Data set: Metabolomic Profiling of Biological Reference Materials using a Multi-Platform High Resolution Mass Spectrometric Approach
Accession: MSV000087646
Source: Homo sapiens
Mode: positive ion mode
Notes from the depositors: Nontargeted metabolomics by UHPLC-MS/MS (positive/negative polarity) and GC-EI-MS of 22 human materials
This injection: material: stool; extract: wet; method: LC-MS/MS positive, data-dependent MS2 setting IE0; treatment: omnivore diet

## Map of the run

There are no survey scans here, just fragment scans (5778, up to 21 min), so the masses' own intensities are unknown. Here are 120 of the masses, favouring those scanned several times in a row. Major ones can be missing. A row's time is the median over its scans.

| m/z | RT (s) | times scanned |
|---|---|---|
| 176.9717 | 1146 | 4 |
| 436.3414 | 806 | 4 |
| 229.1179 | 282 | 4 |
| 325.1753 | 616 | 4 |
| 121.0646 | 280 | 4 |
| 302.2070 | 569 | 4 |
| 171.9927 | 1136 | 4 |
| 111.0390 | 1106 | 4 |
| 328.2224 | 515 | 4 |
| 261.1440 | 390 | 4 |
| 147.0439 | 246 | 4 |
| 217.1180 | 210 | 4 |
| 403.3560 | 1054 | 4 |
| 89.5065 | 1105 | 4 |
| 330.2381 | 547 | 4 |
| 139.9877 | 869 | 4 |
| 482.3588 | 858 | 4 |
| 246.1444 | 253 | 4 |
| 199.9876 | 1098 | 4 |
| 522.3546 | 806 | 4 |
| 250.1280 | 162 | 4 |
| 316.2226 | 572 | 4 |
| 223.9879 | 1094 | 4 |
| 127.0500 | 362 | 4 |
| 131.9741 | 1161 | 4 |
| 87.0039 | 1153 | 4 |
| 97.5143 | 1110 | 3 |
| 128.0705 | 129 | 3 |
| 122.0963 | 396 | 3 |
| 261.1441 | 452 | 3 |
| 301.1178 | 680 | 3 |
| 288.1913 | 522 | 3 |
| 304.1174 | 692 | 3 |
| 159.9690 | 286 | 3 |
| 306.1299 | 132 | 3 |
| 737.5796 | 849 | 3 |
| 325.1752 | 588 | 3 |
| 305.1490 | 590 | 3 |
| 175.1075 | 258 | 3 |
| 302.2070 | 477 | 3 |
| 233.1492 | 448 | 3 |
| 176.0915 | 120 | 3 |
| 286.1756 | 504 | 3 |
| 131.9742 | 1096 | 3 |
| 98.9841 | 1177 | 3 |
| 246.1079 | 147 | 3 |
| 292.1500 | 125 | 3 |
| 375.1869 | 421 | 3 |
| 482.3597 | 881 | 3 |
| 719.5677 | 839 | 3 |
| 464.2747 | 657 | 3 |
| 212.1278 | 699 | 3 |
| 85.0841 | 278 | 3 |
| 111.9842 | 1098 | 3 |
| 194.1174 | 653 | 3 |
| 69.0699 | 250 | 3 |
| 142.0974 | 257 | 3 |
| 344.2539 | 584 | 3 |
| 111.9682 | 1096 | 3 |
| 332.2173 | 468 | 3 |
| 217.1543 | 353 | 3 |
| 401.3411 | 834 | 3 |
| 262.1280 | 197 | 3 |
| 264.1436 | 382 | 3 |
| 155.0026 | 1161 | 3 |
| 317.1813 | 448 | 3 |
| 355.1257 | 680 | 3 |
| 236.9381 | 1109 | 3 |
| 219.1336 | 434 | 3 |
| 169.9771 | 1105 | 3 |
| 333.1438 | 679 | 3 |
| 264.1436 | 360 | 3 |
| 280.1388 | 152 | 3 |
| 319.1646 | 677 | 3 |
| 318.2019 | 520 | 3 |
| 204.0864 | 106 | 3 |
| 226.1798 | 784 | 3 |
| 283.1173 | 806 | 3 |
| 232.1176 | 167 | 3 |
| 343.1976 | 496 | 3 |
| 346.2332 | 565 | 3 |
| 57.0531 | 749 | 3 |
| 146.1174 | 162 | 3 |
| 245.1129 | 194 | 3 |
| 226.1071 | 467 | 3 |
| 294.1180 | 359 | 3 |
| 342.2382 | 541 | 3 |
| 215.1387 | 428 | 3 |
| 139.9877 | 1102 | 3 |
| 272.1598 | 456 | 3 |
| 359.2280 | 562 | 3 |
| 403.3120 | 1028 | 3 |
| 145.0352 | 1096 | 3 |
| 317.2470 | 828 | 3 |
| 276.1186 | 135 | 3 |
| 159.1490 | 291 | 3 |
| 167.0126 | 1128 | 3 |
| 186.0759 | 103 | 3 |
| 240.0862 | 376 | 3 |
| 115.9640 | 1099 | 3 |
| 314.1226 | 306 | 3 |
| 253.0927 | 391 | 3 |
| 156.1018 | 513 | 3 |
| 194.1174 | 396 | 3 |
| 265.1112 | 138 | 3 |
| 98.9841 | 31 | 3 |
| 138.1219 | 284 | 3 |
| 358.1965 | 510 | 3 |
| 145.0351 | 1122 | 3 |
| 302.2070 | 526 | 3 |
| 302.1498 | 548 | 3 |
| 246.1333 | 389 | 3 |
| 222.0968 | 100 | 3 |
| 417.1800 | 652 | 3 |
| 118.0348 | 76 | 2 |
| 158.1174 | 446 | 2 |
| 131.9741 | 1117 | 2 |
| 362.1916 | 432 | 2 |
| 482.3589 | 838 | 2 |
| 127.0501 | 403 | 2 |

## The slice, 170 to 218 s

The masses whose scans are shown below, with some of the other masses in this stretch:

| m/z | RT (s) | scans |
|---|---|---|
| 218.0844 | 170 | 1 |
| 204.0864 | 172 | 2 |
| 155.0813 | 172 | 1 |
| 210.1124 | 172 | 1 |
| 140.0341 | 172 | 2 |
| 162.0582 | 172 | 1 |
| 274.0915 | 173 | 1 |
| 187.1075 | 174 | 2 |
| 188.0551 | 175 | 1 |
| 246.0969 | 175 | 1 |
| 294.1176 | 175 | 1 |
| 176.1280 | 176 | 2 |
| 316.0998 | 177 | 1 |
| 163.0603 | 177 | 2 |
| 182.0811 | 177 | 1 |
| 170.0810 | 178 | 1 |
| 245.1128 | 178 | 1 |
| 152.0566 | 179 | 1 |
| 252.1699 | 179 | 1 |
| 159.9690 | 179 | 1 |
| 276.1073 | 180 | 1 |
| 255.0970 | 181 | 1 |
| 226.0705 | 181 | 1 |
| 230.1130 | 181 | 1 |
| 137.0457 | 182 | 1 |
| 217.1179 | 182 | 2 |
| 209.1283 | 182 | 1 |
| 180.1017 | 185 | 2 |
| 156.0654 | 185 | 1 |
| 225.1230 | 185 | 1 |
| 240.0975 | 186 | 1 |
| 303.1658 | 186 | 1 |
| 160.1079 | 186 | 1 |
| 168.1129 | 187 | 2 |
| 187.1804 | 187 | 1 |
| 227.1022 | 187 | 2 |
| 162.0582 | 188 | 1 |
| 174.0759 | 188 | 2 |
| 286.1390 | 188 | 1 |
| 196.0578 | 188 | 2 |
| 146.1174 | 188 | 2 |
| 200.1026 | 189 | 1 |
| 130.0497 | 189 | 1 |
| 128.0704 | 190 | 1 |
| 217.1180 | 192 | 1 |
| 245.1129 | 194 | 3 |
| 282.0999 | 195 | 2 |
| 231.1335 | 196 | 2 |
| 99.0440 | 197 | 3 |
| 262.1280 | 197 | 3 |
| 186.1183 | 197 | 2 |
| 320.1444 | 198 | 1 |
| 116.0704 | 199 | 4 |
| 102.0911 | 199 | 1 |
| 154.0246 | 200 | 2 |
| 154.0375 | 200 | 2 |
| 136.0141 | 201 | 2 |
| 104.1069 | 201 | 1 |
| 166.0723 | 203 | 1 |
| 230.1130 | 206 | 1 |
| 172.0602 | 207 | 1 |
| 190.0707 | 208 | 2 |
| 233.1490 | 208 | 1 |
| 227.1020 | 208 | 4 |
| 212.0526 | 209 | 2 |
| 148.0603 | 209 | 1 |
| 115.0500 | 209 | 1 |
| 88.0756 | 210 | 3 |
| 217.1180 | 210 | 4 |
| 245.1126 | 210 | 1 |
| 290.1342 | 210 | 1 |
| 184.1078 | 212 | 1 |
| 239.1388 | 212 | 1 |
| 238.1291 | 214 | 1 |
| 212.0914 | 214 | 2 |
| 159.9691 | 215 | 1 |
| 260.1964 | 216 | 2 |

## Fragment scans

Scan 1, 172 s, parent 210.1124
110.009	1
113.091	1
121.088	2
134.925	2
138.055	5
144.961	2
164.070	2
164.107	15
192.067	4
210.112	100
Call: Ion formula C11H16NO3+; adduct and structure open. (p = 0.97).
Peak formulas, by exact mass: 121.088: C8H11N+•; 138.055: C7H8NO2+ (C4H8O lost); 164.070: C9H10NO2+ (C2H6O lost); 164.107: C10H14NO+ (CH2O2 lost); 210.112: C11H16NO3+ (precursor)

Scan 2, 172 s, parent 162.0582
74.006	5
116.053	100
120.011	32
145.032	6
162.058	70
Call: Tentatively S-allyl-L-cysteine, C=CCSCC(N)C(=O)O (C6H11NO2S, [M+H]+). (p = 0.58). Class: Carboxylic acids and derivatives.
Chance of each structure for C6H11NO2S [M+H]+: S-allyl-L-cysteine, C=CCSCC(N)C(=O)O 58%; 6-methylthiomorpholine-3-carboxylic acid, CC1CNC(C(=O)O)CS1 5%; 5-methylthiomorpholine-3-carboxylic acid, CC1CSCC(C(=O)O)N1 3%; none of these 34%
Peak formulas, by exact mass: 74.006: C2H4NS+ (C4H8O2 lost); 116.053: C5H10NS+ (CH2O2 lost); 120.011: C3H6NO2S+ (C3H6 lost); 145.032: C6H9O2S+ (NH3 lost); 162.058: C6H12NO2S+ (precursor)

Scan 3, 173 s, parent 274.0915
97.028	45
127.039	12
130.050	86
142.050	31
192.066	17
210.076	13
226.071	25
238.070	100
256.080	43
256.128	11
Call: Ion formula C11H16NO7+; adduct and structure open. (p = 0.99). Class: Carboxylic acids and derivatives.
Chance of each structure for C11H17NO8 [M+H-H2O]+: N-Fructosyl pyroglutamate, O=C(O)C1CCC(=O)N1CC1(O)OC(CO)C(O)C1O 12%; O=C(O)C1CCC(=O)N1CC1(O)OCC(O)C(O)C1O 7%; O=C(CN1C(=O)CCC1C(=O)O)C(O)C(O)C(O)CO 4%; none of these 77%
Peak formulas, by exact mass: 97.028: C5H5O2+ (C6H11NO5 lost); 127.039: C6H7O3+ (C5H9NO4 lost); 130.050: C5H8NO3+ (C6H8O4 lost); 142.050: C6H8NO3+ (C5H8O4 lost); 192.066: C10H10NO3+; 210.076: C10H12NO4+ (CH2O2 + H2O lost); 226.071: C10H12NO5+ (CH4O2 lost); 238.070: C11H12NO5+ (2 H2O lost)

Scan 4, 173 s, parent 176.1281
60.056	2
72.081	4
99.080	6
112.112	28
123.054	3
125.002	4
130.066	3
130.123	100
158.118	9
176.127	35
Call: Ion C8H18NO3+, likely [M+H]+ of C8H17NO3; structure open. (p = 0.99). Class: Carboxylic acids and derivatives.
Chance of each structure for C8H17NO3 [M+H]+: 2-(1-hydroxypropan-2-ylamino)-3-methylbutanoic acid, CC(CO)NC(C(=O)O)C(C)C 29%; none of these 71%
Peak formulas, by exact mass: 72.081: C4H10N+ (C4H8O3 lost); 99.080: C6H11O+ (C2H7NO2 lost); 112.112: C7H14N+ (CH2O2 + H2O lost); 130.123: C7H16NO+ (CH2O2 lost); 158.118: C8H16NO2+ (H2O lost); 176.127: C8H18NO3+ (precursor)

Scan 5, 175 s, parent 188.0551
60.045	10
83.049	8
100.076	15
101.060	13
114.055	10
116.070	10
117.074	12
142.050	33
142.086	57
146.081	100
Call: Ion formula probably C7H10NO5+. Much of the strong signal is not assigned to this ion.

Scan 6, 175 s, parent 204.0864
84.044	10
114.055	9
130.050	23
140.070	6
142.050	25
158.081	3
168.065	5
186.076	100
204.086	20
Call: Ion formula C8H14NO5+; adduct and structure open. (p = 1.00). Class: Carboxylic acids and derivatives.
Peak formulas, by exact mass: 84.044: C4H6NO+ (C4H8O4 lost); 114.055: C5H8NO2+ (C3H6O3 lost); 130.050: C5H8NO3+ (C3H6O2 lost); 140.070: C7H10NO2+ (CH2O2 + H2O lost); 142.050: C6H8NO3+ (C2H6O2 lost); 168.065: C8H10NO3+ (2 H2O lost); 186.076: C8H12NO4+ (H2O lost); 204.086: C8H14NO5+ (precursor)

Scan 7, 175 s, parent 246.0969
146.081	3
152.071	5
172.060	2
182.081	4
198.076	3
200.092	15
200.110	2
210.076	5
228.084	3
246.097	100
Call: Ion C10H16NO6+, likely [M+H]+ of C10H15NO6; structure open. (p = 0.95). Class: Carboxylic acids and derivatives.
Chance of each structure for C10H15NO6 [M+H]+: Mycosporine glycine, COC1=C(NCC(=O)O)CC(O)(CO)CC1=O 32%; none of these 68%
Peak formulas, by exact mass: 146.081: C6H12NO3+ (C4H4O3 lost); 152.071: C8H10NO2+ (C2H6O4 lost); 172.060: C7H10NO4+ (C3H6O2 lost); 182.081: C9H12NO3+ (CH2O2 + H2O lost); 198.076: C9H12NO4+ (CH4O2 lost); 200.092: C9H14NO4+ (CH2O2 lost); 210.076: C10H12NO4+ (2 H2O lost); 246.097: C10H16NO6+ (precursor)

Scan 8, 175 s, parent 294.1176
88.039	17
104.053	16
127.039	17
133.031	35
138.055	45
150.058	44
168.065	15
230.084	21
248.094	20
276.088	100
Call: Ion formula C11H20NO8+; adduct and structure open. This scan alone may not settle the call. Much of the strong signal is not assigned to this ion.

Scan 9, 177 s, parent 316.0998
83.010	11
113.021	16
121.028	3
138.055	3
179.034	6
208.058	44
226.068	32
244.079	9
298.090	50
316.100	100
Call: Formula C11H19NO8, ion [M+Na]+. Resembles N-Acetylmuramic Acid (CC(=O)NC1C(O)OC(CO)C(O)C1OC(C)C(=O)O) but not peak for peak; possibly an isomer. Belongs to Organic oxygen compounds / Organooxygen compounds.
Peak formulas, by exact mass: 83.010: C2H4NaO2+; 113.021: C3H6NaO3+; 138.055: C7H8NO2+; 208.058: C8H11NNaO4+ (C3H8O4 lost); 226.068: C8H13NNaO5+ (C3H6O3 lost); 244.079: C8H15NNaO6+ (C3H4O2 lost); 298.090: C11H17NNaO7+ (H2O lost); 316.100: C11H19NNaO8+ (precursor)

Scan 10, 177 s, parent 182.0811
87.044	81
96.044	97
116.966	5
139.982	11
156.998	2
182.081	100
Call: Ion formula C9H12NO3+; adduct and structure open. (p = 0.98).
Chance of each structure for C9H11NO3 [M+H]+: 4-(4-oxo-1-pyridinyl)butanoic acid, O=C(O)CCCn1ccc(=O)cc1 37%; O=C([O-])CCC[n+]1cccc(O)c1 (in silico) 3%; none of these 60%
Peak formulas, by exact mass: 87.044: C4H7O2+ (C5H5NO lost); 96.044: C5H6NO+ (C4H6O2 lost); 182.081: C9H12NO3+ (precursor)

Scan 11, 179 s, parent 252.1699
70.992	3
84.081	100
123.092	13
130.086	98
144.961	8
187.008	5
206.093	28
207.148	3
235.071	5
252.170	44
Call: Ion C13H22N3O2+, likely [M]+ of C13H22N3O2; structure open. (p = 0.88). Class: Carboxylic acids and derivatives.
Chance of each structure for C13H22N3O2 [M]+: CN(C)c1cc[n+](CCCCC(N)C(=O)O)cc1 (in silico) 20%; none of these 80%
Peak formulas, by exact mass: 84.081: C5H10N+ (C8H12N2O2 lost); 123.092: C7H11N2+ (C6H11NO2 lost); 130.086: C6H12NO2+ (C7H10N2 lost); 252.170: C13H22N3O2+ (precursor)

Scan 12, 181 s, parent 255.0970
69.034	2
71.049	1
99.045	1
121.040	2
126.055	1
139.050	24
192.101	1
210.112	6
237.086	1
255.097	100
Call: Ion formula probably C11H15N2O5+. This ion alone may not settle the call. (p = 0.70).
Peak formulas, by exact mass: 69.034: C4H5O+ (C7H10N2O4 lost); 121.040: C6H5N2O+ (C5H10O4 lost); 126.055: C6H8NO2+ (C5H7NO3 lost); 139.050: C6H7N2O2+ (C5H8O3 lost); 237.086: C11H13N2O4+ (H2O lost); 255.097: C11H15N2O5+ (precursor)

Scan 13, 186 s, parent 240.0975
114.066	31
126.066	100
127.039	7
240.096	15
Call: Ion formula C10H14N3O4+; adduct and structure open. (p = 0.99).
Chance of each structure for C10H15N3O5 [M+H-H2O]+: 5-Methylcytidine, Cc1cn(C2OC(CO)C(O)C2O)c(=O)nc1N 13%; none of these 87%
Peak formulas, by exact mass: 114.066: C4H8N3O+ (C6H6O3 lost); 126.066: C5H8N3O+ (C5H6O3 lost); 127.039: C6H7O3+ (C4H7N3O lost); 240.096: C10H14N3O4+ (precursor)

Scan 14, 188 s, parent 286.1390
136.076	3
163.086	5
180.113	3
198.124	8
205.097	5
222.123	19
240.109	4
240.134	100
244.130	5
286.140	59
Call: Ion C12H20N3O5+, likely [M+H]+ of C12H19N3O5; structure open. (p = 0.98). Class: Carboxylic acids and derivatives.
Peak formulas, by exact mass: 163.086: C9H11N2O+ (C3H9NO4 lost); 198.124: C9H16N3O2+ (C3H4O3 lost); 205.097: C11H13N2O2+; 222.123: C11H16N3O2+ (CH2O2 + H2O lost); 240.134: C11H18N3O3+ (CH2O2 lost); 286.140: C12H20N3O5+ (precursor)

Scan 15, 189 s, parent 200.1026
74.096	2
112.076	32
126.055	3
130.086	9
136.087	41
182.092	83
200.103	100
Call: Ion C8H14N3O3+, likely [M+H]+ of C8H13N3O3; structure open. (p = 0.71). Class: Carboxylic acids and derivatives.
Peak formulas, by exact mass: 112.076: C6H10NO+ (C2H4N2O2 lost); 130.086: C6H12NO2+ (C2H2N2O lost); 136.087: C7H10N3+ (CH2O2 + H2O lost); 182.092: C8H12N3O2+ (H2O lost); 200.103: C8H14N3O3+ (precursor)

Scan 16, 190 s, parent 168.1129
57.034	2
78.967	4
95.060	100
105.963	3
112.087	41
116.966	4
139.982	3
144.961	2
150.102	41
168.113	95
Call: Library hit: C(CNC(=O)CC)c1c[nH]cn1; C8H13N3O; [M+H]+.
Peak formulas, by exact mass: 57.034: C3H5O+ (C5H9N3 lost); 95.060: C5H7N2+ (piece *CCc1c[nH]cn1); 112.087: C5H10N3+ (piece *NCCc1c[nH]cn1); 150.102: C8H12N3+ (H2O lost); 168.113: C8H14N3O+ (precursor)

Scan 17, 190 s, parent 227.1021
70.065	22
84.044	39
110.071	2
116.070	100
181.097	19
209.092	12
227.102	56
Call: Neutral formula C10H14N2O4 ([M+H]+); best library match PyroGlu-Pro, SMILES O=C1CCC(C(=O)N2CCCC2C(=O)O)N1. Belongs to Organic acids and derivatives / Carboxylic acids and derivatives.
Peak formulas, by exact mass: 70.065: C4H8N+ pyrrolinium (proline/pyrrolidine immonium); 84.044: C4H6NO+ (piece *C1CCC(=O)N1); 116.070: C5H10NO2+ (C5H5NO2 lost); 181.097: C9H13N2O2+ (CH2O2 lost); 209.092: C10H13N2O3+ (H2O lost); 227.102: C10H15N2O4+ (precursor)

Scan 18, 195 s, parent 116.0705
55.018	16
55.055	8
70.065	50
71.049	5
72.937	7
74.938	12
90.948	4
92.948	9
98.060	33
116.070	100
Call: Ion formula C5H10NO2+; adduct and structure open. Possibly formed in the source. (p = 1.00).
Peak formulas, by exact mass: 55.018: C3H3O+ (C2H7NO lost); 55.055: C4H7+ (CH3NO2 lost); 70.065: C4H8N+ (CH2O2 lost); 71.049: C4H7O+ (CH3NO lost); 98.060: C5H8NO+ (H2O lost); 116.070: C5H10NO2+ (precursor)

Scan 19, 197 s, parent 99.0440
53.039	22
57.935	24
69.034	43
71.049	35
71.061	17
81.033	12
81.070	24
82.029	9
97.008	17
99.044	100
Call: Ion formula C5H7O2+; adduct and structure open. (p = 0.99).
Peak formulas, by exact mass: 53.039: C4H5+ (CH2O2 lost); 69.034: C4H5O+ (CH2O lost); 71.049: C4H7O+ (CO lost); 81.033: C5H5O+ (H2O lost); 99.044: C5H7O2+ (precursor)

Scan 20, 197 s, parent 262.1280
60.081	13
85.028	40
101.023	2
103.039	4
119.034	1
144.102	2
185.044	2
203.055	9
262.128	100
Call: CAR 4:1;O2, C11H19NO6, [M+H]+ (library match). Compound class: acylcarnitine.
Peak formulas, by exact mass: 60.081: C3H10N+; 85.028: C4H5O2+ (C7H15NO4 lost); 101.023: C4H5O3+ (C7H15NO3 lost); 103.039: C4H7O3+ (C7H13NO3 lost); 144.102: C7H14NO2+ (C4H6O4 lost); 185.044: C8H9O5+; 203.055: C8H11O6+ (C3H9N lost); 262.128: C11H20NO6+ (precursor)

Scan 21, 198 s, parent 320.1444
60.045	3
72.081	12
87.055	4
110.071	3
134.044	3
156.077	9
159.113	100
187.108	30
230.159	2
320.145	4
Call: Ion C12H22N3O7+, likely [M+H]+ of C12H21N3O7; structure open. (p = 1.00).
Chance of each structure for C12H21N3O7 [M+H]+: Ser-Val-Asp, CC(C)C(NC(=O)C(N)CO)C(=O)NC(CC(=O)O)C(=O)O 44%; none of these 56%
Peak formulas, by exact mass: 72.081: C4H10N+; 87.055: C3H7N2O+; 156.077: C6H10N3O2+ (C6H12O5 lost); 159.113: C7H15N2O2+ (C5H7NO5 lost); 187.108: C8H15N2O3+ (C4H7NO4 lost); 320.145: C12H22N3O7+ (precursor)

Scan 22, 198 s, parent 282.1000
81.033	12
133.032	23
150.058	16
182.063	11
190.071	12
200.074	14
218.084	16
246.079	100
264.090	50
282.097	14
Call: Ion C10H20NO6S+, likely [M+H]+ of C10H19NO6S; structure open. (p = 0.97). Class: Carboxylic acids and derivatives.
Chance of each structure for C10H19NO6S [M+H]+: CSCCC(NC(=O)C(O)CC(O)CO)C(=O)O (in silico) 6%; CSCCC(NCC(=O)C(O)C(O)CO)C(=O)O 5%; none of these 89%
Peak formulas, by exact mass: 81.033: C5H5O+; 133.032: C5H9O2S+ (C5H11NO4 lost); 150.058: C5H12NO2S+ (C5H8O4 lost); 182.063: C9H12NOS+; 190.071: C7H12NO5+ (C3H8OS lost); 200.074: C9H14NO2S+; 218.084: C9H16NO3S+ (CH2O2 + H2O lost); 246.079: C10H16NO4S+ (2 H2O lost); 264.090: C10H18NO5S+ (H2O lost); 282.097: C10H20NO6S+ (precursor)

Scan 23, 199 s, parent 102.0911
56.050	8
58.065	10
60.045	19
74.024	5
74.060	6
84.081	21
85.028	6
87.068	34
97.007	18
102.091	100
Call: Ion formula C5H12NO+; adduct and structure open. (p = 1.00).
Peak formulas, by exact mass: 56.050: C3H6N+ (C2H6O lost); 58.065: C3H8N+ (C2H4O lost); 60.045: C2H6NO+ (C3H6 lost); 74.060: C3H8NO+ (C2H4 lost); 84.081: C5H10N+ (H2O lost); 102.091: C5H12NO+ (precursor)

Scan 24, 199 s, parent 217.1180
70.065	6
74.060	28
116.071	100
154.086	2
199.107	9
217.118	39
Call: Neutral formula C9H16N2O4 ([M+H]+); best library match H-thr-pro-oh, SMILES OC(=O)C1CCCN1C(=O)C(N)C(C)O. Class: Carboxylic acids and derivatives.
Peak formulas, by exact mass: 70.065: C4H8N+ pyrrolinium (proline/pyrrolidine immonium); 74.060: C3H8NO+ (C6H9NO3 lost); 116.071: C5H10NO2+ (piece *N1CCCC1C(=O)O); 154.086: C8H12NO2+ (CH5NO2 lost); 199.107: C9H15N2O3+ (H2O lost); 217.118: C9H17N2O4+ (precursor)

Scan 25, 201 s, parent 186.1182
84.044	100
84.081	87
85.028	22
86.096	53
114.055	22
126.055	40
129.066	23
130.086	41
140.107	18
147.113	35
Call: No annotation.

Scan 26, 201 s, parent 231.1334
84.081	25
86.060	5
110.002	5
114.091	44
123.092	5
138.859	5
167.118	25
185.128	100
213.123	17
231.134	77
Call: Ion C10H19N2O4+, likely [M+H]+ of C10H18N2O4; structure open. (p = 0.81). Class: Carboxylic acids and derivatives.
Peak formulas, by exact mass: 84.081: C5H10N+ (C5H9NO4 lost); 86.060: C4H8NO+ (C6H11NO3 lost); 114.091: C6H12NO+ (C4H7NO3 lost); 123.092: C7H11N2+ (C3H8O4 lost); 167.118: C9H15N2O+ (CH2O2 + H2O lost); 185.128: C9H17N2O2+ (CH2O2 lost); 213.123: C10H17N2O3+ (H2O lost); 231.134: C10H19N2O4+ (precursor)

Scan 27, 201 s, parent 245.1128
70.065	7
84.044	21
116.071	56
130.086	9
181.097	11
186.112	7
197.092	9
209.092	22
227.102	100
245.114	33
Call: Ion formula C10H17N2O5+; adduct and structure open. (p = 0.99).
Chance of each structure for C10H16N2O5 [M+H]+: Glu-Pro, NC(CCC(=O)O)C(=O)N1CCCC1C(=O)O 24%; none of these 76%
Peak formulas, by exact mass: 70.065: C4H8N+ (C6H9NO5 lost); 84.044: C4H6NO+ (C6H11NO4 lost); 116.071: C5H10NO2+ (C5H7NO3 lost); 130.086: C6H12NO2+ (C4H5NO3 lost); 181.097: C9H13N2O2+ (CH2O2 + H2O lost); 186.112: C9H16NO3+ (CHNO2 lost); 197.092: C9H13N2O3+ (CH4O2 lost); 209.092: C10H13N2O3+ (2 H2O lost); 227.102: C10H15N2O4+ (H2O lost); 245.114: C10H17N2O5+ (precursor)

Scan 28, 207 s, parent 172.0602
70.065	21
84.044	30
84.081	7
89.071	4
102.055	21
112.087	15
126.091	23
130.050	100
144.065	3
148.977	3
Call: Ion formula C7H10NO4+; adduct and structure open. (p = 1.00). Class: Carboxylic acids and derivatives.
Peak formulas, by exact mass: 70.065: C4H8N+ (C3H2O4 lost); 84.044: C4H6NO+ (C3H4O3 lost); 84.081: C5H10N+ (C2O4 lost); 102.055: C4H8NO2+ (C3H2O2 lost); 130.050: C5H8NO3+ (C2H2O lost)

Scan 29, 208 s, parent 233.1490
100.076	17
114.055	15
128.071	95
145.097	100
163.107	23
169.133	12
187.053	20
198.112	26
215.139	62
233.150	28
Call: Ion formula C10H21N2O4+; adduct and structure open. (p = 1.00). Class: Carboxylic acids and derivatives.
Peak formulas, by exact mass: 100.076: C5H10NO+ (C5H11NO3 lost); 114.055: C5H8NO2+ (C5H13NO2 lost); 128.071: C6H10NO2+ (C4H11NO2 lost); 145.097: C6H13N2O2+ (C4H8O2 lost); 163.107: C6H15N2O3+ (C4H6O lost); 169.133: C9H17N2O+ (CH2O2 + H2O lost); 198.112: C10H16NO3+ (H2O + NH3 lost); 215.139: C10H19N2O3+ (H2O lost); 233.150: C10H21N2O4+ (precursor)

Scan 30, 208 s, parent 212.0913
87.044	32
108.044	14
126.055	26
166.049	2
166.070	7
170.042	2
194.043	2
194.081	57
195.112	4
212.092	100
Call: Ion formula C10H14NO4+; adduct and structure open. (p = 0.99).
Chance of each structure for C10H13NO4 [M+H]+: 4-[2-formyl-5-(hydroxymethyl)pyrrol-1-yl]butanoic acid, O=Cc1ccc(CO)n1CCCC(=O)O 15%; 4-[5-hydroxy-2-(hydroxymethyl)pyridin-1-ium-1-yl]butanoate, O=C([O-])CCC[n+]1cc(O)ccc1CO 8%; 4-(3-hydroxy-2-methyl-4-oxo-1-pyridinyl)butanoic acid, Cc1c(O)c(=O)ccn1CCCC(=O)O 3%; none of these 74%
Peak formulas, by exact mass: 87.044: C4H7O2+ (C6H7NO2 lost); 108.044: C6H6NO+ (C4H8O3 lost); 126.055: C6H8NO2+ (C4H6O2 lost); 194.081: C10H12NO3+ (H2O lost); 212.092: C10H14NO4+ (precursor)

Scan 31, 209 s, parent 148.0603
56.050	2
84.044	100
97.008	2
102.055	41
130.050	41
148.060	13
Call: [M+H]+ of glutamic acid (C5H9NO4); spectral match. NC(CCC(=O)O)C(=O)O. Class: Organic acids and derivatives > Carboxylic acids and derivatives.
Peak formulas, by exact mass: 56.050: C3H6N+ (C2H4O4 lost); 84.044: C4H6NO+ (CH2O2 + H2O lost); 102.055: C4H8NO2+ (CH2O2 lost); 130.050: C5H8NO3+ (H2O lost); 148.060: C5H10NO4+ (precursor)

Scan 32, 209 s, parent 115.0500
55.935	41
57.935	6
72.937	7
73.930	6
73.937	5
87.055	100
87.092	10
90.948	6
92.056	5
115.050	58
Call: Ion C4H7N2O2+, likely [M+H]+ of C4H6N2O2; structure open. (p = 0.97).
Chance of each structure for C4H6N2O2 [M+H]+: 2,5-Diketopiperazine, OC1=NCC(O)=NC1 7%; Dioxy-creatinine, CN1CC(O)=NC1=O 7%; none of these 86%
Peak formulas, by exact mass: 87.055: C3H7N2O+ (CO lost); 115.050: C4H7N2O2+ (precursor)

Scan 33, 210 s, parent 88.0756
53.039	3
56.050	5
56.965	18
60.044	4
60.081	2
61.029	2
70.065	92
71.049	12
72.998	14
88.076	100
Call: Ion C4H10NO+, likely [M+H]+ of C4H9NO; structure open. (p = 0.95).
Chance of each structure for C4H9NO [M+H]+: 3-iminobutan-2-ol, CC(=N)C(C)O 9%; 4-iminobutan-2-ol, CC(O)CC=N 8%; 4-iminobutan-1-ol, N=CCCCO 5%; none of these 78%
Peak formulas, by exact mass: 56.050: C3H6N+ (CH4O lost); 70.065: C4H8N+ (H2O lost); 71.049: C4H7O+ (NH3 lost); 88.076: C4H10NO+ (precursor)

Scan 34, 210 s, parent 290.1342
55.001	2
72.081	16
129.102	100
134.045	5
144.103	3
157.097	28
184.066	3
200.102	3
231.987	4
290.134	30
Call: Ion C11H20N3O6+, likely [M+H]+ of C11H19N3O6; structure open. (p = 0.96).
Chance of each structure for C11H19N3O6 [M+H]+: Val-Gly-Asp, CC(C)C(N)C(=O)NCC(=O)NC(CC(=O)O)C(=O)O 50%; none of these 50%
Peak formulas, by exact mass: 72.081: C4H10N+; 129.102: C6H13N2O+ (C5H7NO5 lost); 134.045: C4H8NO4+ (C7H12N2O2 lost); 157.097: C7H13N2O2+ (C4H7NO4 lost); 290.134: C11H20N3O6+ (precursor)

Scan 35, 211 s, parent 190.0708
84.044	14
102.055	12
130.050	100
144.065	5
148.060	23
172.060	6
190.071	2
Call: Neutral formula C7H11NO5 ([M+H]+); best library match N-acetyl-dl-glutamic acid, SMILES CC(=O)NC(CCC(=O)O)C(=O)O. (Organic acids and derivatives / Carboxylic acids and derivatives).
Peak formulas, by exact mass: 84.044: C4H6NO+ (C3H6O4 lost); 102.055: C4H8NO2+ (C3H4O3 lost); 130.050: C5H8NO3+ (piece *CC(NC(C)=O)C(=O)O); 144.065: C6H10NO3+ (CH2O2 lost); 148.060: C5H10NO4+ (C2H2O lost); 172.060: C7H10NO4+ (H2O lost); 190.071: C7H12NO5+ (precursor)

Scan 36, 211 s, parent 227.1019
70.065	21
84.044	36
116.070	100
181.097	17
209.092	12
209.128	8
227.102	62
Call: C10H14N2O4, seen as [M+H]+. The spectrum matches PyroGlu-Pro, O=C1CCC(C(=O)N2CCCC2C(=O)O)N1 (MSI level 2). Belongs to Organic acids and derivatives > Carboxylic acids and derivatives.
Peak formulas, by exact mass: 70.065: C4H8N+ pyrrolinium (proline/pyrrolidine immonium); 84.044: C4H6NO+ (piece *C1CCC(=O)N1); 116.070: C5H10NO2+ (C5H5NO2 lost); 181.097: C9H13N2O2+ (CH2O2 lost); 209.092: C10H13N2O3+ (H2O lost); 227.102: C10H15N2O4+ (precursor)

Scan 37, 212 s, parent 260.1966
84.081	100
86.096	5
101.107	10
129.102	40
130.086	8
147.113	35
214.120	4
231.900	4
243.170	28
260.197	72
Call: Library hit: H-Lys-Leu-OH; C12H25N3O3; [M+H]+; NCCCCC(N)C(=O)NC(CC(C)C)C(=O)O. Alternative with the same formula: Lysyl-Isoleucine (CCC(C)C(NC(=O)C(N)CCCCN)C(=O)O). Class: Organic acids and derivatives > Carboxylic acids and derivatives.
Peak formulas, by exact mass: 84.081: C5H10N+ (C7H16N2O3 lost); 86.096: C5H12N+ (C7H14N2O3 lost); 101.107: C5H13N2+ (C7H13NO3 lost); 129.102: C6H13N2O+ (C6H13NO2 lost); 130.086: C6H12NO2+ (C6H14N2O lost); 147.113: C6H15N2O2+ (C6H11NO lost); 243.170: C12H23N2O3+ (NH3 lost); 260.197: C12H26N3O3+ (precursor)

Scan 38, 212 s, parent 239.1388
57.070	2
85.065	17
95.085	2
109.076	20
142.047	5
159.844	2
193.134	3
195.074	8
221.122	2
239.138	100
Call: Ion formula C12H19N2O3+; adduct and structure open. (p = 0.99).
Peak formulas, by exact mass: 57.070: C4H9+ (C8H10N2O3 lost); 85.065: C5H9O+ (C7H10N2O2 lost); 95.085: C7H11+ (C5H8N2O3 lost); 109.076: C6H9N2+ (C6H10O3 lost); 193.134: C11H17N2O+ (CH2O2 lost); 239.138: C12H19N2O3+ (precursor)

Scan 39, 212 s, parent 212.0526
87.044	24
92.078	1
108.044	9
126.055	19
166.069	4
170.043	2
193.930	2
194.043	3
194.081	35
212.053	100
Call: Appears at about the same time as scan 35, and the two masses fit one molecule, C7H11NO5, as [M+H]+ there and [M+Na]+ here. The ion is then C7H11NNaO5+.
Peak formulas, by exact mass: 87.044: C4H7O2+ (C3H4NNaO3 lost); 108.044: C6H6NO+; 126.055: C6H8NO2+ (CH3NaO3 lost); 170.043: C5H9NNaO4+ (C2H2O lost); 194.043: C7H9NNaO4+ (H2O lost); 212.053: C7H11NNaO5+ (precursor)

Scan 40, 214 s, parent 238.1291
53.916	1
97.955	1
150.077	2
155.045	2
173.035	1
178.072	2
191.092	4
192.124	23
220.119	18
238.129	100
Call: Mass differences fit H2O to 220.119, CH2O2 to 192.124. Candidate ion formulas, none certain: C10H16N5O2+ 0.81. Top candidate: [M+H]+ of C10H15N5O2. Under C10H16N5O2+: fragment formulas: 220.119 C10H14N5O+, 192.124 C9H14N5+, 191.092 C9H11N4O+, 178.072 C7H8N5O+, 150.077 C6H8N5+.

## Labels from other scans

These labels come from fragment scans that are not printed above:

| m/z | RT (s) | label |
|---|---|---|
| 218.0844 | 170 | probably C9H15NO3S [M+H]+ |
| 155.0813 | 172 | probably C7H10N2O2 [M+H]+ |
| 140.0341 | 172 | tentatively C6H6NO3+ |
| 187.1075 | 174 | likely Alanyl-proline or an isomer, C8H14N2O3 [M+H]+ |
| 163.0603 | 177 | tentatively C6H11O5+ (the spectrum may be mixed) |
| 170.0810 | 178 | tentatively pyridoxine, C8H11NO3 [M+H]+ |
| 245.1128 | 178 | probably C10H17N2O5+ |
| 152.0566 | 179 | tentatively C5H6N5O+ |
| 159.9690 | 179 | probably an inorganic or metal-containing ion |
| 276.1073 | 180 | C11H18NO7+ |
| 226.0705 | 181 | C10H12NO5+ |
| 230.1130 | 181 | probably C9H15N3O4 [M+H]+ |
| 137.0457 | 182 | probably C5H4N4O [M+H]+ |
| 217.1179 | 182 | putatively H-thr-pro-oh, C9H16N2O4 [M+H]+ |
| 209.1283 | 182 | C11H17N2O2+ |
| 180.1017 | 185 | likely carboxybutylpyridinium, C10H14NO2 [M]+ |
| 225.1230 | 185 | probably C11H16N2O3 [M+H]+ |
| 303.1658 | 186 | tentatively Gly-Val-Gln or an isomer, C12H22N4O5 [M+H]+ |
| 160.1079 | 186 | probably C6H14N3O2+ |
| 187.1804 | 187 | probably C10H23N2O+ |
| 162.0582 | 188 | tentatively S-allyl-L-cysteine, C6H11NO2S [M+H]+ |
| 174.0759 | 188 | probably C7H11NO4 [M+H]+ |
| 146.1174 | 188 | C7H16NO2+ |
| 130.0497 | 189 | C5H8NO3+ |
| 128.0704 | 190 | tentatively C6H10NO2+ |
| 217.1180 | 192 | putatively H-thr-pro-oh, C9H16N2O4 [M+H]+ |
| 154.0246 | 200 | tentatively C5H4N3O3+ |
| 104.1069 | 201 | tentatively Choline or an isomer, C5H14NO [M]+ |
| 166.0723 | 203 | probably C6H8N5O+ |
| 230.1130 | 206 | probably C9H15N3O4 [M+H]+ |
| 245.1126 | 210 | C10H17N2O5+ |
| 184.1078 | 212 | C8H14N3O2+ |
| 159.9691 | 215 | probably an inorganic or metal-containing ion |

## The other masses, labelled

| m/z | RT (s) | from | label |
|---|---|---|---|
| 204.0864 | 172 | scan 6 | C8H14NO5+ |
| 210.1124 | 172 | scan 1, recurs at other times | C11H16NO3+ (perhaps background, or a peak's tail) |
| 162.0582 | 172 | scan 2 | tentatively S-allyl-L-cysteine, C6H11NO2S [M+H]+ |
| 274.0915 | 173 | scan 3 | C11H16NO7+ |
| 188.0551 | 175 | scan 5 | tentatively C7H10NO5+ (the spectrum may be mixed) |
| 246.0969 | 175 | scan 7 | probably C10H15NO6 [M+H]+ |
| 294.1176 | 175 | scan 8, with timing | probably [M+H]+ of the molecule that gives 316.0998 (tentatively N-Acetylmuramic Acid or an isomer) |
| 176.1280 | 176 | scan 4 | probably C8H17NO3 [M+H]+ |
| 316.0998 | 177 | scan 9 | tentatively N-Acetylmuramic Acid or an isomer, C11H19NO8 [M+Na]+ |
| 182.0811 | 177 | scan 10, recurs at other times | C9H12NO3+ (perhaps background, or a peak's tail) |
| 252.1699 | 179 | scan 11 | probably C13H22N3O2 [M]+ |
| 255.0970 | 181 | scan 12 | tentatively C11H15N2O5+ |
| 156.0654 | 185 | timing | probably [M+H-H2O]+ of the molecule that gives 174.0759 (C7H11NO4) |
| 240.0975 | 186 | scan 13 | C10H14N3O4+ |
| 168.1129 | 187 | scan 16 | putatively CCC(=O)NCCc1c[nH]cn1, C8H13N3O [M+H]+ |
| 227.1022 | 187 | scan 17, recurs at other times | putatively PyroGlu-Pro, C10H14N2O4 [M+H]+ (perhaps background, or a peak's tail) |
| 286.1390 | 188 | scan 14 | probably C12H19N3O5 [M+H]+ |
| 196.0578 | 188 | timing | probably [M+Na]+ of the molecule that gives 174.0759 (C7H11NO4) |
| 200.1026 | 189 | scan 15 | probably C8H13N3O3 [M+H]+ |
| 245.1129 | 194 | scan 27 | C10H17N2O5+ |
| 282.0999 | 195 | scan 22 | probably C10H19NO6S [M+H]+ |
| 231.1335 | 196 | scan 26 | probably C10H18N2O4 [M+H]+ |
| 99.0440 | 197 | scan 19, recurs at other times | C5H7O2+ (perhaps background, or a peak's tail) |
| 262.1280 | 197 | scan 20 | putatively CAR 4:1;O2, C11H19NO6 [M+H]+ |
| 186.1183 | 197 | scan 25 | unassigned |
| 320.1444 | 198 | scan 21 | probably C12H21N3O7 [M+H]+ |
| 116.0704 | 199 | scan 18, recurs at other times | C5H10NO2+ (perhaps background, or a peak's tail) |
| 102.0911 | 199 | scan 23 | C5H12NO+ |
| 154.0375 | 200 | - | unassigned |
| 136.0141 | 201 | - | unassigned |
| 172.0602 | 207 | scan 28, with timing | probably [M+H-H2O]+ of the molecule that gives 190.0707 (putatively N-acetyl-dl-glutamic acid) |
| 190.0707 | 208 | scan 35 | putatively N-acetyl-dl-glutamic acid, C7H11NO5 [M+H]+ |
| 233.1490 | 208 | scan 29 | C10H21N2O4+ |
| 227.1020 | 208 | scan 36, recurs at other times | putatively PyroGlu-Pro, C10H14N2O4 [M+H]+ (perhaps background, or a peak's tail) |
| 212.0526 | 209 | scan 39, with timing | probably [M+Na]+ of the molecule that gives 190.0707 (putatively N-acetyl-dl-glutamic acid) |
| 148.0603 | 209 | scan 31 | putatively glutamic acid, C5H9NO4 [M+H]+ |
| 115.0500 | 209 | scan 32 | probably C4H6N2O2 [M+H]+ |
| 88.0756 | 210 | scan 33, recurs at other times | probably C4H9NO [M+H]+ (perhaps background, or a peak's tail) |
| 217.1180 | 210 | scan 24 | putatively H-thr-pro-oh, C9H16N2O4 [M+H]+ |
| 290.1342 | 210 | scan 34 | probably C11H19N3O6 [M+H]+ |
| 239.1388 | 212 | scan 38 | C12H19N2O3+ |
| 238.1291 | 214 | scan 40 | unassigned |
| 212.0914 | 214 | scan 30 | C10H14NO4+ |
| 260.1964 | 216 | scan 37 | putatively H-Lys-Leu-OH or an isomer, C12H25N3O3 [M+H]+ |

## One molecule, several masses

- At 177 s, 2 masses probably come from one molecule, tentatively N-Acetylmuramic Acid or an isomer (C11H19NO8): 316.0998 [M+Na]+ and 294.1176 [M+H]+.
- At 188 s, 3 masses probably come from one molecule, C7H11NO4: 174.0759 [M+H]+, 196.0578 [M+Na]+ and 156.0654 [M+H-H2O]+.
- At 208 s, 3 masses probably come from one molecule, putatively N-acetyl-dl-glutamic acid (C7H11NO5): 190.0707 [M+H]+, 212.0526 [M+Na]+ and 172.0602 [M+H-H2O]+.